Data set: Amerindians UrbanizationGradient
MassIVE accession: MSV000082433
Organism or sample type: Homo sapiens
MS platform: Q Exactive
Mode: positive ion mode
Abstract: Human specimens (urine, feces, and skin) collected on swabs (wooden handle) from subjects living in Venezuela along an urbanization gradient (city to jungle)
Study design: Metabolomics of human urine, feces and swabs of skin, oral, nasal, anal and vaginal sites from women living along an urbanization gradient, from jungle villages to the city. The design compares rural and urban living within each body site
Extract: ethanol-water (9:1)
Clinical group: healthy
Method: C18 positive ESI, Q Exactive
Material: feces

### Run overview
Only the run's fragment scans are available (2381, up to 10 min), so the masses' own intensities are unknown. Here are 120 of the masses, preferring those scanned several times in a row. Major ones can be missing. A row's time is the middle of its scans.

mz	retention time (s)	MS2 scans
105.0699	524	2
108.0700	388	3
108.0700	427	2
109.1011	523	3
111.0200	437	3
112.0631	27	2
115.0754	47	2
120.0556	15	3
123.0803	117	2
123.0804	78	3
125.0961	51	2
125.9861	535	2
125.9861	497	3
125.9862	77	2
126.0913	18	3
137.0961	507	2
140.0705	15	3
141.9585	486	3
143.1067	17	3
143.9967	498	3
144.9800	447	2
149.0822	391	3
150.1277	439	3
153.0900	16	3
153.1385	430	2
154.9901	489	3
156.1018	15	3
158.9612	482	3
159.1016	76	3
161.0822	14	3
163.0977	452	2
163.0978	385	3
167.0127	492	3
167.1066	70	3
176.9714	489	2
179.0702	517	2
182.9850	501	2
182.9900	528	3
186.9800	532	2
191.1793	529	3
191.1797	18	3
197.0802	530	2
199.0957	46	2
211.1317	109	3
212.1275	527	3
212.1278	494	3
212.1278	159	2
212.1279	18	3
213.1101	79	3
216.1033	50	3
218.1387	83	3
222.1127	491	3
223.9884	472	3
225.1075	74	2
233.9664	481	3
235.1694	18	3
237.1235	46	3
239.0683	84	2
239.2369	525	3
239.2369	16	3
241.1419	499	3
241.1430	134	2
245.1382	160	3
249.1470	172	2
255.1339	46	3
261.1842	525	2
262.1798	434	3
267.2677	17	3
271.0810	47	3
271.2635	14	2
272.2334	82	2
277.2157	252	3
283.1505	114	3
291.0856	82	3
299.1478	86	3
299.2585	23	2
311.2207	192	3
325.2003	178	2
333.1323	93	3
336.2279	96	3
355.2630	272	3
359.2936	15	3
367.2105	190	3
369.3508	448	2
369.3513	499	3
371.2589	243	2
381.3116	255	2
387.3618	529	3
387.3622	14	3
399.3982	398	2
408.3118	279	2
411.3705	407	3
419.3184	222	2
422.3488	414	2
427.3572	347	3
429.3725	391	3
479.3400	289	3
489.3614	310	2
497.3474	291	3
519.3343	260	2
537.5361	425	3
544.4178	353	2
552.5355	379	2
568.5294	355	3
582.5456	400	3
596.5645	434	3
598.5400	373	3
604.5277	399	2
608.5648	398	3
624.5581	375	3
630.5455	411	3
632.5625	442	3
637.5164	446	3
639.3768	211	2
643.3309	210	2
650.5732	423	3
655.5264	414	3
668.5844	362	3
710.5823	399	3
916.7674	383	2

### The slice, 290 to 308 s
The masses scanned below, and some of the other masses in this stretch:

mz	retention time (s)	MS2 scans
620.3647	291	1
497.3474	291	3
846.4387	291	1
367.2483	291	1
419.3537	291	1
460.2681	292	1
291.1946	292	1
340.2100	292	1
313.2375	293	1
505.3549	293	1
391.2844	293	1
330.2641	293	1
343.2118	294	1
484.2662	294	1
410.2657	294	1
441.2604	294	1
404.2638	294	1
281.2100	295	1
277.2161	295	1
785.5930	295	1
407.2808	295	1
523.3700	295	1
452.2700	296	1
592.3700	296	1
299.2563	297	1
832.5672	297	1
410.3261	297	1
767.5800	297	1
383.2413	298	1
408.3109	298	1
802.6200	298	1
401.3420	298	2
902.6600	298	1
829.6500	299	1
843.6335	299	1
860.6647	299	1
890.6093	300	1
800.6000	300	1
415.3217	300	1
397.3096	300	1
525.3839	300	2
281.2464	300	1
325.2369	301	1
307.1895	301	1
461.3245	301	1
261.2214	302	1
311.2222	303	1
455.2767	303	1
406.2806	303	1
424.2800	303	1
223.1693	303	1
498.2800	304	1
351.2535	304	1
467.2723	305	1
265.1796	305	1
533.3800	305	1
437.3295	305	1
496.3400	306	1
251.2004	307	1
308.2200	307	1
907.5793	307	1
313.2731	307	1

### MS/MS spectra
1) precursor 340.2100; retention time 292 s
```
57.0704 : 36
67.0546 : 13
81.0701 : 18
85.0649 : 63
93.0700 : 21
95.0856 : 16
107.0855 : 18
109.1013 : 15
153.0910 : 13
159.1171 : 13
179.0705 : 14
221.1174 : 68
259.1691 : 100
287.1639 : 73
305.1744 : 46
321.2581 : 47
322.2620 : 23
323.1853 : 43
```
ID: C18H30NO5+; most likely C18H26O5 as [M+NH4]+. No structure assigned.
Assigned peaks:
- 57.0704 C4H9+
- 67.0546 C5H7+
- 81.0701 C6H9+
- 85.0649 C5H9O+
- 93.0700 C7H9+
- 95.0856 C7H11+
- 107.0855 C8H11+
- 109.1013 C8H13+
- 153.0910 C9H13O2+
- 159.1171 C12H15+
- 179.0705 C10H11O3+
- 221.1174 C13H17O3+
- 259.1691 C17H23O2+
- 287.1639 C18H23O3+ (2 H2O + NH3 lost)
- 305.1744 C18H25O4+ (H2O + NH3 lost)
- 323.1853 C18H27O5+ (NH3 lost)

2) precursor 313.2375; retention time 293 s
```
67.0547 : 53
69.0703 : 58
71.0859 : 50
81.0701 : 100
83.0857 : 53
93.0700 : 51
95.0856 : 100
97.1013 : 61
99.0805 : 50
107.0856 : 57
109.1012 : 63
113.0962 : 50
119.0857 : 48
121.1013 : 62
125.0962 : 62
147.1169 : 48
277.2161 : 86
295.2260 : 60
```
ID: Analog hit: FA 18:2;O3 | [M+H-H2O]+ | delta +2.0157 | +H2. Ion formula C18H33O4+. Most simply two more hydrogens (a reduced form), position undetermined. The formula is firmer than the structure.
Assigned peaks:
- 67.0547 C5H7+
- 69.0703 C5H9+
- 71.0859 C5H11+
- 81.0701 C6H9+
- 83.0857 C6H11+
- 93.0700 C7H9+
- 95.0856 C7H11+
- 97.1013 C7H13+
- 99.0805 C6H11O+
- 107.0856 C8H11+
- 109.1012 C8H13+
- 113.0962 C7H13O+
- 119.0857 C9H11+
- 125.0962 C8H13O+
- 147.1169 C11H15+
- 277.2161 C18H29O2+ (2 H2O lost)
- 295.2260 C18H31O3+ (H2O lost)

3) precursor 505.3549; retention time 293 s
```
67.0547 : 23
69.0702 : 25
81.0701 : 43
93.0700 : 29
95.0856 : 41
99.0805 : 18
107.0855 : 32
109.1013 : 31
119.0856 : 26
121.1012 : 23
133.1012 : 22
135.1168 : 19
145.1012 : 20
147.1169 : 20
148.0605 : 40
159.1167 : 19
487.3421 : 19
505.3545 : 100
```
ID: Ion formula C30H49O6+; adduct and structure open.
Assigned peaks:
- 67.0547 C5H7+
- 69.0702 C5H9+
- 81.0701 C6H9+
- 93.0700 C7H9+
- 95.0856 C7H11+
- 99.0805 C6H11O+
- 107.0855 C8H11+
- 109.1013 C8H13+
- 119.0856 C9H11+
- 145.1012 C11H13+
- 147.1169 C11H15+
- 159.1167 C12H15+
- 487.3421 C30H47O5+ (H2O lost)
- 505.3545 C30H49O6+ (precursor)

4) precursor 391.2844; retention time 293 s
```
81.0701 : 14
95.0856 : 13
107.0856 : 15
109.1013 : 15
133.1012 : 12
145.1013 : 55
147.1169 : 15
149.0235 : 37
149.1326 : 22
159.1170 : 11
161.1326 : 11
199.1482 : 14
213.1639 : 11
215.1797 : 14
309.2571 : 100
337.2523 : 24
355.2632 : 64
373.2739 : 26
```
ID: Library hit: 12-Ketolithocholic acid; C24H38O4; [M+H]+; CC(CCC(=O)O)C1CCC2C3CCC4CC(O)CCC4(C)C3CC(=O)C12C. A positional isomer or stereoisomer could give the same spectrum.
Assigned peaks:
- 81.0701 C6H9+
- 95.0856 C7H11+
- 107.0856 C8H11+
- 109.1013 C8H13+
- 145.1013 C11H13+
- 147.1169 C11H15+
- 149.1326 C11H17+
- 159.1170 C12H15+
- 161.1326 C12H17+
- 199.1482 C15H19+
- 213.1639 C16H21+
- 215.1797 C16H23+
- 309.2571 C23H33+
- 337.2523 C24H33O+ (3 H2O lost)
- 355.2632 C24H35O2+ (2 H2O lost)
- 373.2739 C24H37O3+ (H2O lost)

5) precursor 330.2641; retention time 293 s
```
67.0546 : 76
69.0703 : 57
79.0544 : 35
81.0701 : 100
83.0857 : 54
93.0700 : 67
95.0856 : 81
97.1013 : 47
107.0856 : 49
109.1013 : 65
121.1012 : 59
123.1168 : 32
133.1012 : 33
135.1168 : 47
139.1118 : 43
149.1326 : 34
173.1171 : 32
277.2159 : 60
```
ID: [M+NH4]+ of C18H32O4; a weak lead is CCCCCC1OC1CC1OC1CCCCCCCC(=O)O or something close to it.
Candidates for C18H32O4 [M+NH4]+, with the chance of each:
- CCCCCC1OC1CC1OC1CCCCCCCC(=O)O: 41%
- other: 59%
Assigned peaks:
- 67.0546 C5H7+
- 69.0703 C5H9+
- 79.0544 C6H7+
- 81.0701 C6H9+
- 83.0857 C6H11+
- 93.0700 C7H9+
- 95.0856 C7H11+
- 97.1013 C7H13+
- 107.0856 C8H11+
- 109.1013 C8H13+
- 123.1168 C9H15+
- 139.1118 C9H15O+
- 149.1326 C11H17+
- 173.1171 C9H17O3+
- 277.2159 C18H29O2+ (2 H2O + NH3 lost)

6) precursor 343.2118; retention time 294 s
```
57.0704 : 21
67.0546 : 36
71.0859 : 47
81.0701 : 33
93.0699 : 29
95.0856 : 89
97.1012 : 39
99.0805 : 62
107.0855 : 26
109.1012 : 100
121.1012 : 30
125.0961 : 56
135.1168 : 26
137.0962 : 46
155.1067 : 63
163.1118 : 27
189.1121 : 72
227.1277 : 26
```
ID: Ion formula C18H31O6+; adduct and structure open.
Assigned peaks:
- 57.0704 C4H9+
- 67.0546 C5H7+
- 71.0859 C5H11+
- 81.0701 C6H9+
- 93.0699 C7H9+
- 95.0856 C7H11+
- 97.1012 C7H13+
- 99.0805 C6H11O+
- 107.0855 C8H11+
- 109.1012 C8H13+
- 125.0961 C8H13O+
- 137.0962 C9H13O+
- 155.1067 C9H15O2+
- 163.1118 C11H15O+
- 189.1121 C9H17O4+
- 227.1277 C12H19O4+

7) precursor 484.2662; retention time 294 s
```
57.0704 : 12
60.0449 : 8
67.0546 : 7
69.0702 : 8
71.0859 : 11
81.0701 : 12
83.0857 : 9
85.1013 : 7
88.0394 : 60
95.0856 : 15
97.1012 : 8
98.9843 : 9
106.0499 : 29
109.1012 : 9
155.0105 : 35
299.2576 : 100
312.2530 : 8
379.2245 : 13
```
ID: A weak lead: LPS 15:0, C21H42NO9P, [M+H]+.
Assigned peaks:
- 57.0704 C4H9+
- 60.0449 C2H6NO+
- 67.0546 C5H7+
- 69.0702 C5H9+
- 71.0859 C5H11+
- 81.0701 C6H9+
- 83.0857 C6H11+
- 85.1013 C6H13+
- 88.0394 C3H6NO2+
- 95.0856 C7H11+
- 97.1012 C7H13+
- 98.9843 H4O4P+
- 106.0499 C3H8NO3+
- 109.1012 C8H13+
- 155.0105 C3H8O5P+
- 299.2576 C18H35O3+
- 312.2530 C18H34NO3+
- 379.2245 C18H36O6P+

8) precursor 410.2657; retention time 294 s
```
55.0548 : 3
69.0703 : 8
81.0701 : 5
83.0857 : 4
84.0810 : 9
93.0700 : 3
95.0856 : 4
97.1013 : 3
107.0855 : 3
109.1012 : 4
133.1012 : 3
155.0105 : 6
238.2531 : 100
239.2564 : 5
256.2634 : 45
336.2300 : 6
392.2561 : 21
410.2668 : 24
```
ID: [M+H]+ of LPE O-14:1, C19H40NO6P.
Assigned peaks:
- 69.0703 C5H9+
- 81.0701 C6H9+
- 84.0810 C5H10N+
- 155.0105 C3H8O5P+
- 238.2531 C16H32N+
- 256.2634 C16H34NO+
- 336.2300 C16H35NO4P+ (C3H6O2 lost)
- 392.2561 C19H39NO5P+ (H2O lost)
- 410.2668 C19H41NO6P+ (precursor)

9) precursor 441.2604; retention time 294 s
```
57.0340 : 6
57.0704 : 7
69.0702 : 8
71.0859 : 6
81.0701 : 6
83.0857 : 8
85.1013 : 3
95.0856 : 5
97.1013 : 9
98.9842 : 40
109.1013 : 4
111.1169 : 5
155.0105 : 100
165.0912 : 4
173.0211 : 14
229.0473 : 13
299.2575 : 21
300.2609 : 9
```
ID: A weak lead: LPG O-14:1, C20H41O8P, [M+H]+.
Assigned peaks:
- 57.0340 C3H5O+
- 57.0704 C4H9+
- 69.0702 C5H9+
- 71.0859 C5H11+
- 81.0701 C6H9+
- 83.0857 C6H11+
- 95.0856 C7H11+
- 97.1013 C7H13+
- 98.9842 H4O4P+
- 111.1169 C8H15+
- 155.0105 C3H8O5P+
- 165.0912 C10H13O2+
- 173.0211 C3H10O6P+
- 229.0473 C6H14O7P+
- 299.2575 C18H35O3+

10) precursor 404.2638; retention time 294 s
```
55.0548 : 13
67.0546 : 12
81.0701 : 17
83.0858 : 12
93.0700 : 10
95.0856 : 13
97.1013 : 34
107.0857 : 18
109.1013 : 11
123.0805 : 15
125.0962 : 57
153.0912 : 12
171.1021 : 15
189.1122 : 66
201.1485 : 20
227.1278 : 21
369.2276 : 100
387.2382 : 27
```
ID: C20H38NO7+; most likely C20H34O7 as [M+NH4]+. No structure assigned.
Assigned peaks:
- 55.0548 C4H7+
- 67.0546 C5H7+
- 81.0701 C6H9+
- 83.0858 C6H11+
- 93.0700 C7H9+
- 95.0856 C7H11+
- 97.1013 C7H13+
- 107.0857 C8H11+
- 109.1013 C8H13+
- 123.0805 C8H11O+
- 125.0962 C8H13O+
- 153.0912 C9H13O2+
- 171.1021 C9H15O3+
- 189.1122 C9H17O4+
- 201.1485 C11H21O3+
- 227.1278 C12H19O4+
- 369.2276 C20H33O6+ (H2O + NH3 lost)
- 387.2382 C20H35O7+ (NH3 lost)

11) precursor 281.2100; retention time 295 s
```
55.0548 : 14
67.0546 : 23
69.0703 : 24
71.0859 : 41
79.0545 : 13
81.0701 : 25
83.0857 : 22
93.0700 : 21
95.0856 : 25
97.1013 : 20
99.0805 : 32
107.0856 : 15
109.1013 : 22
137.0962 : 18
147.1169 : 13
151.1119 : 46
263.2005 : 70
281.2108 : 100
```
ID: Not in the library, but it fragments like FA 18:3;O offset by -14.0157 = -CH2. That gives C17H28O3 ([M+H]+). Likely change: one CH2 fewer (demethylated form or lower homolog). The scaffold is a hypothesis.
Assigned peaks:
- 55.0548 C4H7+
- 67.0546 C5H7+
- 69.0703 C5H9+
- 71.0859 C5H11+
- 79.0545 C6H7+
- 81.0701 C6H9+
- 83.0857 C6H11+
- 93.0700 C7H9+
- 95.0856 C7H11+
- 97.1013 C7H13+
- 99.0805 C6H11O+
- 107.0856 C8H11+
- 109.1013 C8H13+
- 137.0962 C9H13O+
- 147.1169 C11H15+
- 151.1119 C10H15O+
- 263.2005 C17H27O2+ (H2O lost)
- 281.2108 C17H29O3+ (precursor)

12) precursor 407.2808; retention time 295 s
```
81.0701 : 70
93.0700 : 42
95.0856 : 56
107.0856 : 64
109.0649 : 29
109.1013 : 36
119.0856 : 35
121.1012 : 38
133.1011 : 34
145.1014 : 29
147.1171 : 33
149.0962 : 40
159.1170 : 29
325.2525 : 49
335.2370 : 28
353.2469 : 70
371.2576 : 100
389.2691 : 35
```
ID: Mass differences fit H2O to 389.2691. By mass alone: 159.1170 C12H15+, 147.1171 C11H15+, 145.1014 C11H13+, 119.0856 C9H11+, 109.1013 C8H13+, 107.0856 C8H11+, 95.0856 C7H11+, 93.0700 C7H9+, 81.0701 C6H9+.

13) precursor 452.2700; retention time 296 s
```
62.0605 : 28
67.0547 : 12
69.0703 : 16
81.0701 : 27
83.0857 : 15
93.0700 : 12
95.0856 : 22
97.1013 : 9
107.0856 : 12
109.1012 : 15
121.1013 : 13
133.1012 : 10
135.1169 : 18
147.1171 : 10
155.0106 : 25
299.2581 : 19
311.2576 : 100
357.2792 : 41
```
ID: By mass alone: 147.1171 C11H15+, 109.1012 C8H13+, 107.0856 C8H11+, 97.1013 C7H13+, 95.0856 C7H11+, 93.0700 C7H9+, 83.0857 C6H11+, 81.0701 C6H9+, 69.0703 C5H9+, 67.0547 C5H7+, 62.0605 C2H8NO+.

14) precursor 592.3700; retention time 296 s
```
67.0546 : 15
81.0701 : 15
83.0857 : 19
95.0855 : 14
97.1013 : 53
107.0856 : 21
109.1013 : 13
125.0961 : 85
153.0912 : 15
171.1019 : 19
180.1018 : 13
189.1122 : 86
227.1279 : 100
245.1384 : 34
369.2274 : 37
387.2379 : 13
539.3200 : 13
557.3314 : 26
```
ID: C29H54NO11+; most likely C29H50O11 as [M+NH4]+. No structure assigned.
Assigned peaks:
- 67.0546 C5H7+
- 81.0701 C6H9+
- 83.0857 C6H11+
- 95.0855 C7H11+
- 97.1013 C7H13+
- 107.0856 C8H11+
- 109.1013 C8H13+
- 125.0961 C8H13O+
- 153.0912 C9H13O2+
- 171.1019 C9H15O3+
- 180.1018 C10H14NO2+
- 189.1122 C9H17O4+
- 227.1279 C12H19O4+
- 245.1384 C12H21O5+
- 369.2274 C20H33O6+
- 387.2379 C20H35O7+
- 539.3200 C29H47O9+ (2 H2O + NH3 lost)
- 557.3314 C29H49O10+ (H2O + NH3 lost)

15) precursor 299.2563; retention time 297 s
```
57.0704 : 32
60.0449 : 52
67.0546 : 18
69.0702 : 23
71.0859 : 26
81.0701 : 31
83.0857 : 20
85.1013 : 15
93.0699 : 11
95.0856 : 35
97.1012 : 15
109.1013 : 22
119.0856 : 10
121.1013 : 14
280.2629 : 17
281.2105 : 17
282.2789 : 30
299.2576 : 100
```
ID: Tentative composition C18H35O3+.
Assigned peaks:
- 57.0704 C4H9+
- 67.0546 C5H7+
- 69.0702 C5H9+
- 71.0859 C5H11+
- 81.0701 C6H9+
- 83.0857 C6H11+
- 85.1013 C6H13+
- 93.0699 C7H9+
- 95.0856 C7H11+
- 97.1012 C7H13+
- 109.1013 C8H13+
- 119.0856 C9H11+
- 299.2576 C18H35O3+ (precursor)

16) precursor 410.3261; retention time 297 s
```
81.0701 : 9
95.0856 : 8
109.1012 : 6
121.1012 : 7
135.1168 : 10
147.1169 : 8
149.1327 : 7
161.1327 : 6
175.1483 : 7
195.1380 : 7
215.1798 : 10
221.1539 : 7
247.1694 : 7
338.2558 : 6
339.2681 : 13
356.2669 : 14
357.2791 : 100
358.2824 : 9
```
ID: Likely Deoxycholic acid, CC(CCC(=O)O)C1CCC2C3CCC4CC(O)CCC4(C)C3CC(O)C12C or a close isomer (C24H40O4, [M+NH4]+). Likely class: Steroids and steroid derivatives.
Candidates for C24H40O4 [M+NH4]+, with the chance of each:
- Deoxycholic acid, CC(CCC(=O)O)C1CCC2C3CCC4CC(O)CCC4(C)C3CC(O)C12C: 41%
- Hyodeoxycholic acid, CC(CCC(=O)O)C1CCC2C3CC(O)C4CC(O)CCC4(C)C3CCC12C: 8%
- ChenoDeoxyCholic acid, CC(CCC(=O)O)C1CCC2C3C(O)CC4CC(O)CCC4(C)C3CCC12C: 8%
- CC(CCC(=O)O)C1CCC2C3CCC4CC(O)CCC4(C)C3C(O)CC12C: 4%
- 11beta,12beta-Dihydroxy-5beta-cholan-24-oic Acid, CC(CCC(=O)O)C1CCC2C3CCC4CCCCC4(C)C3C(O)C(O)C12C: 4%
- other: 35%
Assigned peaks:
- 81.0701 C6H9+
- 95.0856 C7H11+
- 109.1012 C8H13+
- 147.1169 C11H15+
- 149.1327 C11H17+
- 161.1327 C12H17+
- 175.1483 C13H19+
- 195.1380 C12H19O2+
- 215.1798 C16H23+
- 221.1539 C14H21O2+
- 339.2681 C24H35O+
- 357.2791 C24H37O2+ (2 H2O + NH3 lost)

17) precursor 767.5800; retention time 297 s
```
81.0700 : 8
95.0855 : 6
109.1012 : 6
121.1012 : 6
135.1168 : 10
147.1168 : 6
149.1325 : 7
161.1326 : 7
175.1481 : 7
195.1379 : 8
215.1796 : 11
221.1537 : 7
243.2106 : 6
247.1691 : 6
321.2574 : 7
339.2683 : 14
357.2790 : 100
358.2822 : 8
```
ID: [M+H]+ of C48H78O7; a weak lead is CC(CCC(=O)OC1CCC2(C)C(CCC3C2CC(O)C2(C)C(C(C)CCC(=O)O)CCC32)C1)C1CCC2C3CCC4CC(O)CCC4(C)C3CC(O)C12C or something close to it. Likely class: Steroids and steroid derivatives.
Assigned peaks:
- 81.0700 C6H9+
- 95.0855 C7H11+
- 109.1012 C8H13+
- 147.1168 C11H15+
- 149.1325 C11H17+
- 161.1326 C12H17+
- 175.1481 C13H19+
- 195.1379 C12H19O2+
- 215.1796 C16H23+
- 221.1537 C14H21O2+
- 243.2106 C18H27+
- 247.1691 C16H23O2+
- 321.2574 C24H33+
- 339.2683 C24H35O+
- 357.2790 C24H37O2+

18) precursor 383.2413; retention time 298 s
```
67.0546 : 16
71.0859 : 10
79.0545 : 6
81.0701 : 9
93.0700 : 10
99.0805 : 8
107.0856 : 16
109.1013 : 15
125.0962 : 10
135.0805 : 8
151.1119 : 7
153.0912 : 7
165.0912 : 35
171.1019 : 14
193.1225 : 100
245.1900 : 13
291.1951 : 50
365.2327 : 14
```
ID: C21H35O6+; most likely C21H34O6 as [M+H]+. No structure assigned. A better scan would help confirm this.
Assigned peaks:
- 67.0546 C5H7+
- 71.0859 C5H11+
- 79.0545 C6H7+
- 81.0701 C6H9+
- 93.0700 C7H9+
- 99.0805 C6H11O+
- 107.0856 C8H11+
- 109.1013 C8H13+
- 125.0962 C8H13O+
- 135.0805 C9H11O+
- 151.1119 C10H15O+
- 153.0912 C9H13O2+
- 165.0912 C10H13O2+
- 171.1019 C9H15O3+
- 193.1225 C12H17O2+
- 245.1900 C17H25O+
- 291.1951 C18H27O3+ (C3H8O3 lost)
- 365.2327 C21H33O5+ (H2O lost)

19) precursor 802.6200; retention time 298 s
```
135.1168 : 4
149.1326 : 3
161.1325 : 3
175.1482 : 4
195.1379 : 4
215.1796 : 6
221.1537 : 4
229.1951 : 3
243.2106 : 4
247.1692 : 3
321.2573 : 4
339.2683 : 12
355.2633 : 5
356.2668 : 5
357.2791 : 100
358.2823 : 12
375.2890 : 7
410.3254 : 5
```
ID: Elutes with scan 16, and together they fit one molecule, C24H40O4, as [M+NH4]+ there and [2M+NH4]+ here. So this ion is probably C48H84NO8+.
Assigned peaks:
- 195.1379 C12H19O2+
- 215.1796 C16H23+
- 321.2573 C24H33+
- 339.2683 C24H35O+
- 355.2633 C24H35O2+
- 357.2791 C24H37O2+
- 375.2890 C24H39O3+
- 410.3254 C24H44NO4+

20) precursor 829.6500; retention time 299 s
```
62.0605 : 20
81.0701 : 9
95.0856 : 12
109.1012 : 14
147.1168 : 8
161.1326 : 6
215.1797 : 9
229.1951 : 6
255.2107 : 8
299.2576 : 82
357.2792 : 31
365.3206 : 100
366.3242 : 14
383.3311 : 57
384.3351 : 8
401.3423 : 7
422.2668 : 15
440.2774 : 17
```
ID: By mass alone: 161.1326 C12H17+, 147.1168 C11H15+, 109.1012 C8H13+, 95.0856 C7H11+, 81.0701 C6H9+, 62.0605 C2H8NO+.

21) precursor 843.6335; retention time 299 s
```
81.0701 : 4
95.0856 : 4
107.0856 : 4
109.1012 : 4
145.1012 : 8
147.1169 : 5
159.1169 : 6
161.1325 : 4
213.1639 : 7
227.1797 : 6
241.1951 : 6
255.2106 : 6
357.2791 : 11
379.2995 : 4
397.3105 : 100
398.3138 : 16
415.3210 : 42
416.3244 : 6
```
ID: By mass alone: 159.1169 C12H15+, 145.1012 C11H13+.

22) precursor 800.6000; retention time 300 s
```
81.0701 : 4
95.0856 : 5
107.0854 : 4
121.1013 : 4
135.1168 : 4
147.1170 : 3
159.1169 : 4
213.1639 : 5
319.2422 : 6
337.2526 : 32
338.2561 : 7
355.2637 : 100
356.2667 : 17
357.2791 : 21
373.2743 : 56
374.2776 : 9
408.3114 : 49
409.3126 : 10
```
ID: Tentative composition C48H82NO8+. This ion alone may not settle the call.
Assigned peaks:
- 81.0701 C6H9+
- 95.0856 C7H11+
- 213.1639 C16H21+
- 319.2422 C24H31+
- 337.2526 C24H33O+
- 355.2637 C24H35O2+
- 357.2791 C24H37O2+
- 373.2743 C24H37O3+
- 408.3114 C24H42NO4+

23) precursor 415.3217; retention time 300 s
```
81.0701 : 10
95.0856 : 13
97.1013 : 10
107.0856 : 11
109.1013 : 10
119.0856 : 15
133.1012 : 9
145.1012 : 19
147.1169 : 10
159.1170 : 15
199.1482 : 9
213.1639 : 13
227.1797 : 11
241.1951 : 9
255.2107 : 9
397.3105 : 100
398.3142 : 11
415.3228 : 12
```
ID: Ion formula C27H43O3+; adduct and structure open.
Assigned peaks:
- 81.0701 C6H9+
- 95.0856 C7H11+
- 97.1013 C7H13+
- 107.0856 C8H11+
- 109.1013 C8H13+
- 119.0856 C9H11+
- 145.1012 C11H13+
- 147.1169 C11H15+
- 159.1170 C12H15+
- 199.1482 C15H19+
- 213.1639 C16H21+
- 227.1797 C17H23+
- 241.1951 C18H25+
- 255.2107 C19H27+
- 397.3105 C27H41O2+ (H2O lost)
- 415.3228 C27H43O3+ (precursor)

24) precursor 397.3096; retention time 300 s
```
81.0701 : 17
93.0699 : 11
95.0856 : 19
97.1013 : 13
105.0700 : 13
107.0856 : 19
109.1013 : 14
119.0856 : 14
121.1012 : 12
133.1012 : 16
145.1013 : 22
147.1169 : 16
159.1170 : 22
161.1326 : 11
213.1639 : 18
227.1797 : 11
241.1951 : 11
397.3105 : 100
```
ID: Ion formula C27H41O2+; adduct and structure open. Likely class: Steroids and steroid derivatives.
Assigned peaks:
- 81.0701 C6H9+
- 93.0699 C7H9+
- 95.0856 C7H11+
- 97.1013 C7H13+
- 105.0700 C8H9+
- 107.0856 C8H11+
- 109.1013 C8H13+
- 119.0856 C9H11+
- 145.1013 C11H13+
- 147.1169 C11H15+
- 159.1170 C12H15+
- 161.1326 C12H17+
- 213.1639 C16H21+
- 227.1797 C17H23+
- 241.1951 C18H25+
- 397.3105 C27H41O2+ (precursor)

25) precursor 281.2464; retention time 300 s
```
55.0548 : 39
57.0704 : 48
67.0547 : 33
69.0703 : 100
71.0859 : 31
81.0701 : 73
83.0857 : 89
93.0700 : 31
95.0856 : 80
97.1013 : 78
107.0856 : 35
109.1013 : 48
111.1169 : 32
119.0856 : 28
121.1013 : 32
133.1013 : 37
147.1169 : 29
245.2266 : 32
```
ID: Ion formula C18H33O2+; adduct and structure open. Likely class: Fatty Acyls.
Assigned peaks:
- 55.0548 C4H7+
- 57.0704 C4H9+
- 67.0547 C5H7+
- 69.0703 C5H9+
- 71.0859 C5H11+
- 81.0701 C6H9+
- 83.0857 C6H11+
- 93.0700 C7H9+
- 95.0856 C7H11+
- 97.1013 C7H13+
- 107.0856 C8H11+
- 109.1013 C8H13+
- 111.1169 C8H15+
- 119.0856 C9H11+
- 147.1169 C11H15+
- 245.2266 C18H29+ (2 H2O lost)

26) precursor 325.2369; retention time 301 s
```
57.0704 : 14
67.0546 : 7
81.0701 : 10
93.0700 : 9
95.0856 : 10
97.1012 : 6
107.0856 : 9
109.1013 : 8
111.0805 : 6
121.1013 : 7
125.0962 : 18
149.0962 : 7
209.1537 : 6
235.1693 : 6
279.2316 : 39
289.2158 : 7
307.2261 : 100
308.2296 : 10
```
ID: C19H33O4+; most likely C19H32O4 as [M+H]+. No structure assigned.
Assigned peaks:
- 57.0704 C4H9+
- 67.0546 C5H7+
- 81.0701 C6H9+
- 93.0700 C7H9+
- 95.0856 C7H11+
- 97.1012 C7H13+
- 107.0856 C8H11+
- 109.1013 C8H13+
- 111.0805 C7H11O+
- 125.0962 C8H13O+
- 149.0962 C10H13O+
- 209.1537 C13H21O2+
- 235.1693 C15H23O2+ (C4H10O2 lost)
- 279.2316 C18H31O2+ (CH2O2 lost)
- 289.2158 C19H29O2+ (2 H2O lost)
- 307.2261 C19H31O3+ (H2O lost)

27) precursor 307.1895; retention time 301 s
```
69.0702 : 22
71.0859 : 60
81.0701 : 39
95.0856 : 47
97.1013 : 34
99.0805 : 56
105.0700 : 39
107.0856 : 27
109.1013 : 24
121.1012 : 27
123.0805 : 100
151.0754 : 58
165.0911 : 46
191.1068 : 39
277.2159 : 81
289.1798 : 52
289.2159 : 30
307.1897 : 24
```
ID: Tentative composition C18H27O4+.
Assigned peaks:
- 69.0702 C5H9+
- 71.0859 C5H11+
- 81.0701 C6H9+
- 95.0856 C7H11+
- 97.1013 C7H13+
- 99.0805 C6H11O+
- 105.0700 C8H9+
- 107.0856 C8H11+
- 109.1013 C8H13+
- 123.0805 C8H11O+
- 151.0754 C9H11O2+
- 165.0911 C10H13O2+
- 191.1068 C12H15O2+
- 289.1798 C18H25O3+ (H2O lost)
- 307.1897 C18H27O4+ (precursor)

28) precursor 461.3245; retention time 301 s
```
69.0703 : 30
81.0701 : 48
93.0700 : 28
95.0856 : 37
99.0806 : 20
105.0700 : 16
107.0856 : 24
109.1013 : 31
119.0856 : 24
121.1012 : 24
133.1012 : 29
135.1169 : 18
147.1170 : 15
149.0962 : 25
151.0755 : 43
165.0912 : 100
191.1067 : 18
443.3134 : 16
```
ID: Ion formula C28H45O5+; adduct and structure open.
Assigned peaks:
- 69.0703 C5H9+
- 81.0701 C6H9+
- 93.0700 C7H9+
- 95.0856 C7H11+
- 99.0806 C6H11O+
- 105.0700 C8H9+
- 107.0856 C8H11+
- 109.1013 C8H13+
- 119.0856 C9H11+
- 147.1170 C11H15+
- 149.0962 C10H13O+
- 151.0755 C9H11O2+
- 165.0912 C10H13O2+
- 191.1067 C12H15O2+
- 443.3134 C28H43O4+ (H2O lost)

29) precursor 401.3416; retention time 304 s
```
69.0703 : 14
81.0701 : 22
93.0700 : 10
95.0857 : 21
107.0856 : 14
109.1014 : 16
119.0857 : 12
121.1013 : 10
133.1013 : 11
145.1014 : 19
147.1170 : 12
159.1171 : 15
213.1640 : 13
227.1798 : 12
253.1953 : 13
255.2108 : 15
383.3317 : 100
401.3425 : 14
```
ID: Ion formula C27H45O2+; adduct and structure open.
Assigned peaks:
- 69.0703 C5H9+
- 81.0701 C6H9+
- 93.0700 C7H9+
- 95.0857 C7H11+
- 107.0856 C8H11+
- 109.1014 C8H13+
- 119.0857 C9H11+
- 145.1014 C11H13+
- 147.1170 C11H15+
- 159.1171 C12H15+
- 213.1640 C16H21+
- 227.1798 C17H23+
- 255.2108 C19H27+
- 383.3317 C27H43O+ (H2O lost)
- 401.3425 C27H45O2+ (precursor)

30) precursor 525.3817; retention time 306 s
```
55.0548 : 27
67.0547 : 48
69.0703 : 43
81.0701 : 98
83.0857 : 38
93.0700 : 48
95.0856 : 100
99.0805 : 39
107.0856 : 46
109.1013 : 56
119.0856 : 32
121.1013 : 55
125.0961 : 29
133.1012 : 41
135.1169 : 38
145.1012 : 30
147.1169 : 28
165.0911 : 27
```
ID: Tentative composition C30H53O7+.
Candidates for C30H52O7 [M+H]+, with the chance of each:
- Cubensic acid, CCC(C)CC(C=C(C)C(O)C(C)C=CC(O)C(C)C=CC(O)C(C)C=C(C)C(O)C(C)C(=O)O)CO: 10%
- other: 90%
Assigned peaks:
- 55.0548 C4H7+
- 67.0547 C5H7+
- 69.0703 C5H9+
- 81.0701 C6H9+
- 83.0857 C6H11+
- 93.0700 C7H9+
- 95.0856 C7H11+
- 99.0805 C6H11O+
- 107.0856 C8H11+
- 109.1013 C8H13+
- 119.0856 C9H11+
- 125.0961 C8H13O+
- 145.1012 C11H13+
- 147.1169 C11H15+
- 165.0911 C10H13O2+

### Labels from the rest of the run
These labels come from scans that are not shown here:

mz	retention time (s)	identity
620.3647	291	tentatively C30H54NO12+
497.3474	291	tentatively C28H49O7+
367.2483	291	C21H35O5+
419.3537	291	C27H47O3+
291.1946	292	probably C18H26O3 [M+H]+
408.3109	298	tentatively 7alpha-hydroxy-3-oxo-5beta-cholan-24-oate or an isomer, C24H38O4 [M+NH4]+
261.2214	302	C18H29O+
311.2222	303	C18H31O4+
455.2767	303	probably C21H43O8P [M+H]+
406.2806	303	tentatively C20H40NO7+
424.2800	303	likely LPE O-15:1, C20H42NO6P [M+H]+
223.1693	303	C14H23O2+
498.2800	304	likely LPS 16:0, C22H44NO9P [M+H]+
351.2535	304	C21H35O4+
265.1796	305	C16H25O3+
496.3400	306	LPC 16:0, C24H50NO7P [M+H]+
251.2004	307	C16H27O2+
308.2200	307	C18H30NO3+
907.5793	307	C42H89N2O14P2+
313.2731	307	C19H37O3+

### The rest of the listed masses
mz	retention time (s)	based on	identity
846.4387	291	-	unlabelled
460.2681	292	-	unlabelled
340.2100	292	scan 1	probably C18H26O5 [M+NH4]+
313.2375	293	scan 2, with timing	probably [M+H]+ of the molecule that gives 330.2641 (tentatively CCCCCC1OC1CC1OC1CCCCCCCC(=O)O or an isomer)
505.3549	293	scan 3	C30H49O6+
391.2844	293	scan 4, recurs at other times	putatively 12-Ketolithocholic acid, C24H38O4 [M+H]+ (perhaps background, or a peak's tail)
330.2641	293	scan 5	tentatively CCCCCC1OC1CC1OC1CCCCCCCC(=O)O or an isomer, C18H32O4 [M+NH4]+
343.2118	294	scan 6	C18H31O6+
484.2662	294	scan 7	tentatively LPS 15:0, C21H42NO9P [M+H]+
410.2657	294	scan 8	LPE O-14:1, C19H40NO6P [M+H]+
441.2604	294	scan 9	tentatively LPG O-14:1, C20H41O8P [M+H]+
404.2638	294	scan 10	probably C20H34O7 [M+NH4]+
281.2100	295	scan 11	probably C17H28O3 [M+H]+
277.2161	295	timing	probably [M+H-2H2O]+ of the molecule that gives 330.2641 (tentatively CCCCCC1OC1CC1OC1CCCCCCCC(=O)O or an isomer)
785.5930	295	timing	probably [2M+H]+ of the molecule that gives 410.3261 (likely Deoxycholic acid or an isomer)
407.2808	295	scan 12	unlabelled
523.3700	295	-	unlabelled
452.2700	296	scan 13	unlabelled
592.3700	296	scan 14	probably C29H50O11 [M+NH4]+
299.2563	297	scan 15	tentatively C18H35O3+
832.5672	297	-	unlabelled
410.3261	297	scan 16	likely Deoxycholic acid or an isomer, C24H40O4 [M+NH4]+
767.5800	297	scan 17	tentatively CC(CCC(=O)OC1CCC2(C)C(CCC3C2CC(O)C2(C)C(C(C)CCC(=O)O)CCC32)C1)C1CCC2C3CCC4CC(O)CCC4(C)C3CC(O)C12C or an isomer, C48H78O7 [M+H]+
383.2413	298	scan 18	probably C21H34O6 [M+H]+
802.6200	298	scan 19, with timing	probably [2M+NH4]+ of the molecule that gives 410.3261 (likely Deoxycholic acid or an isomer)
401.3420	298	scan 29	C27H45O2+
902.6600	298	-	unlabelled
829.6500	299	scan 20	unlabelled
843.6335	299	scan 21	unlabelled
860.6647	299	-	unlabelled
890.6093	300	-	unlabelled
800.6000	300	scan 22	tentatively C48H82NO8+
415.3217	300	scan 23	C27H43O3+
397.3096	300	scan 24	C27H41O2+
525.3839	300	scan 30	tentatively C30H53O7+
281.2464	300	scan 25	C18H33O2+
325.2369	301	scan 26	probably C19H32O4 [M+H]+
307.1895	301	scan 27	tentatively C18H27O4+
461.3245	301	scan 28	C28H45O5+
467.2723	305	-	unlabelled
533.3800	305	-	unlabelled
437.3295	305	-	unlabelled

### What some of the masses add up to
- At 293 s, 3 masses probably come from one molecule, tentatively CCCCCC1OC1CC1OC1CCCCCCCC(=O)O or an isomer (C18H32O4): 330.2641 [M+NH4]+, 313.2375 [M+H]+ and 277.2161 [M+H-2H2O]+.
- At 297 s, 3 masses probably come from one molecule, likely Deoxycholic acid or an isomer (C24H40O4): 410.3261 [M+NH4]+, 785.5930 [2M+H]+ and 802.6200 [2M+NH4]+.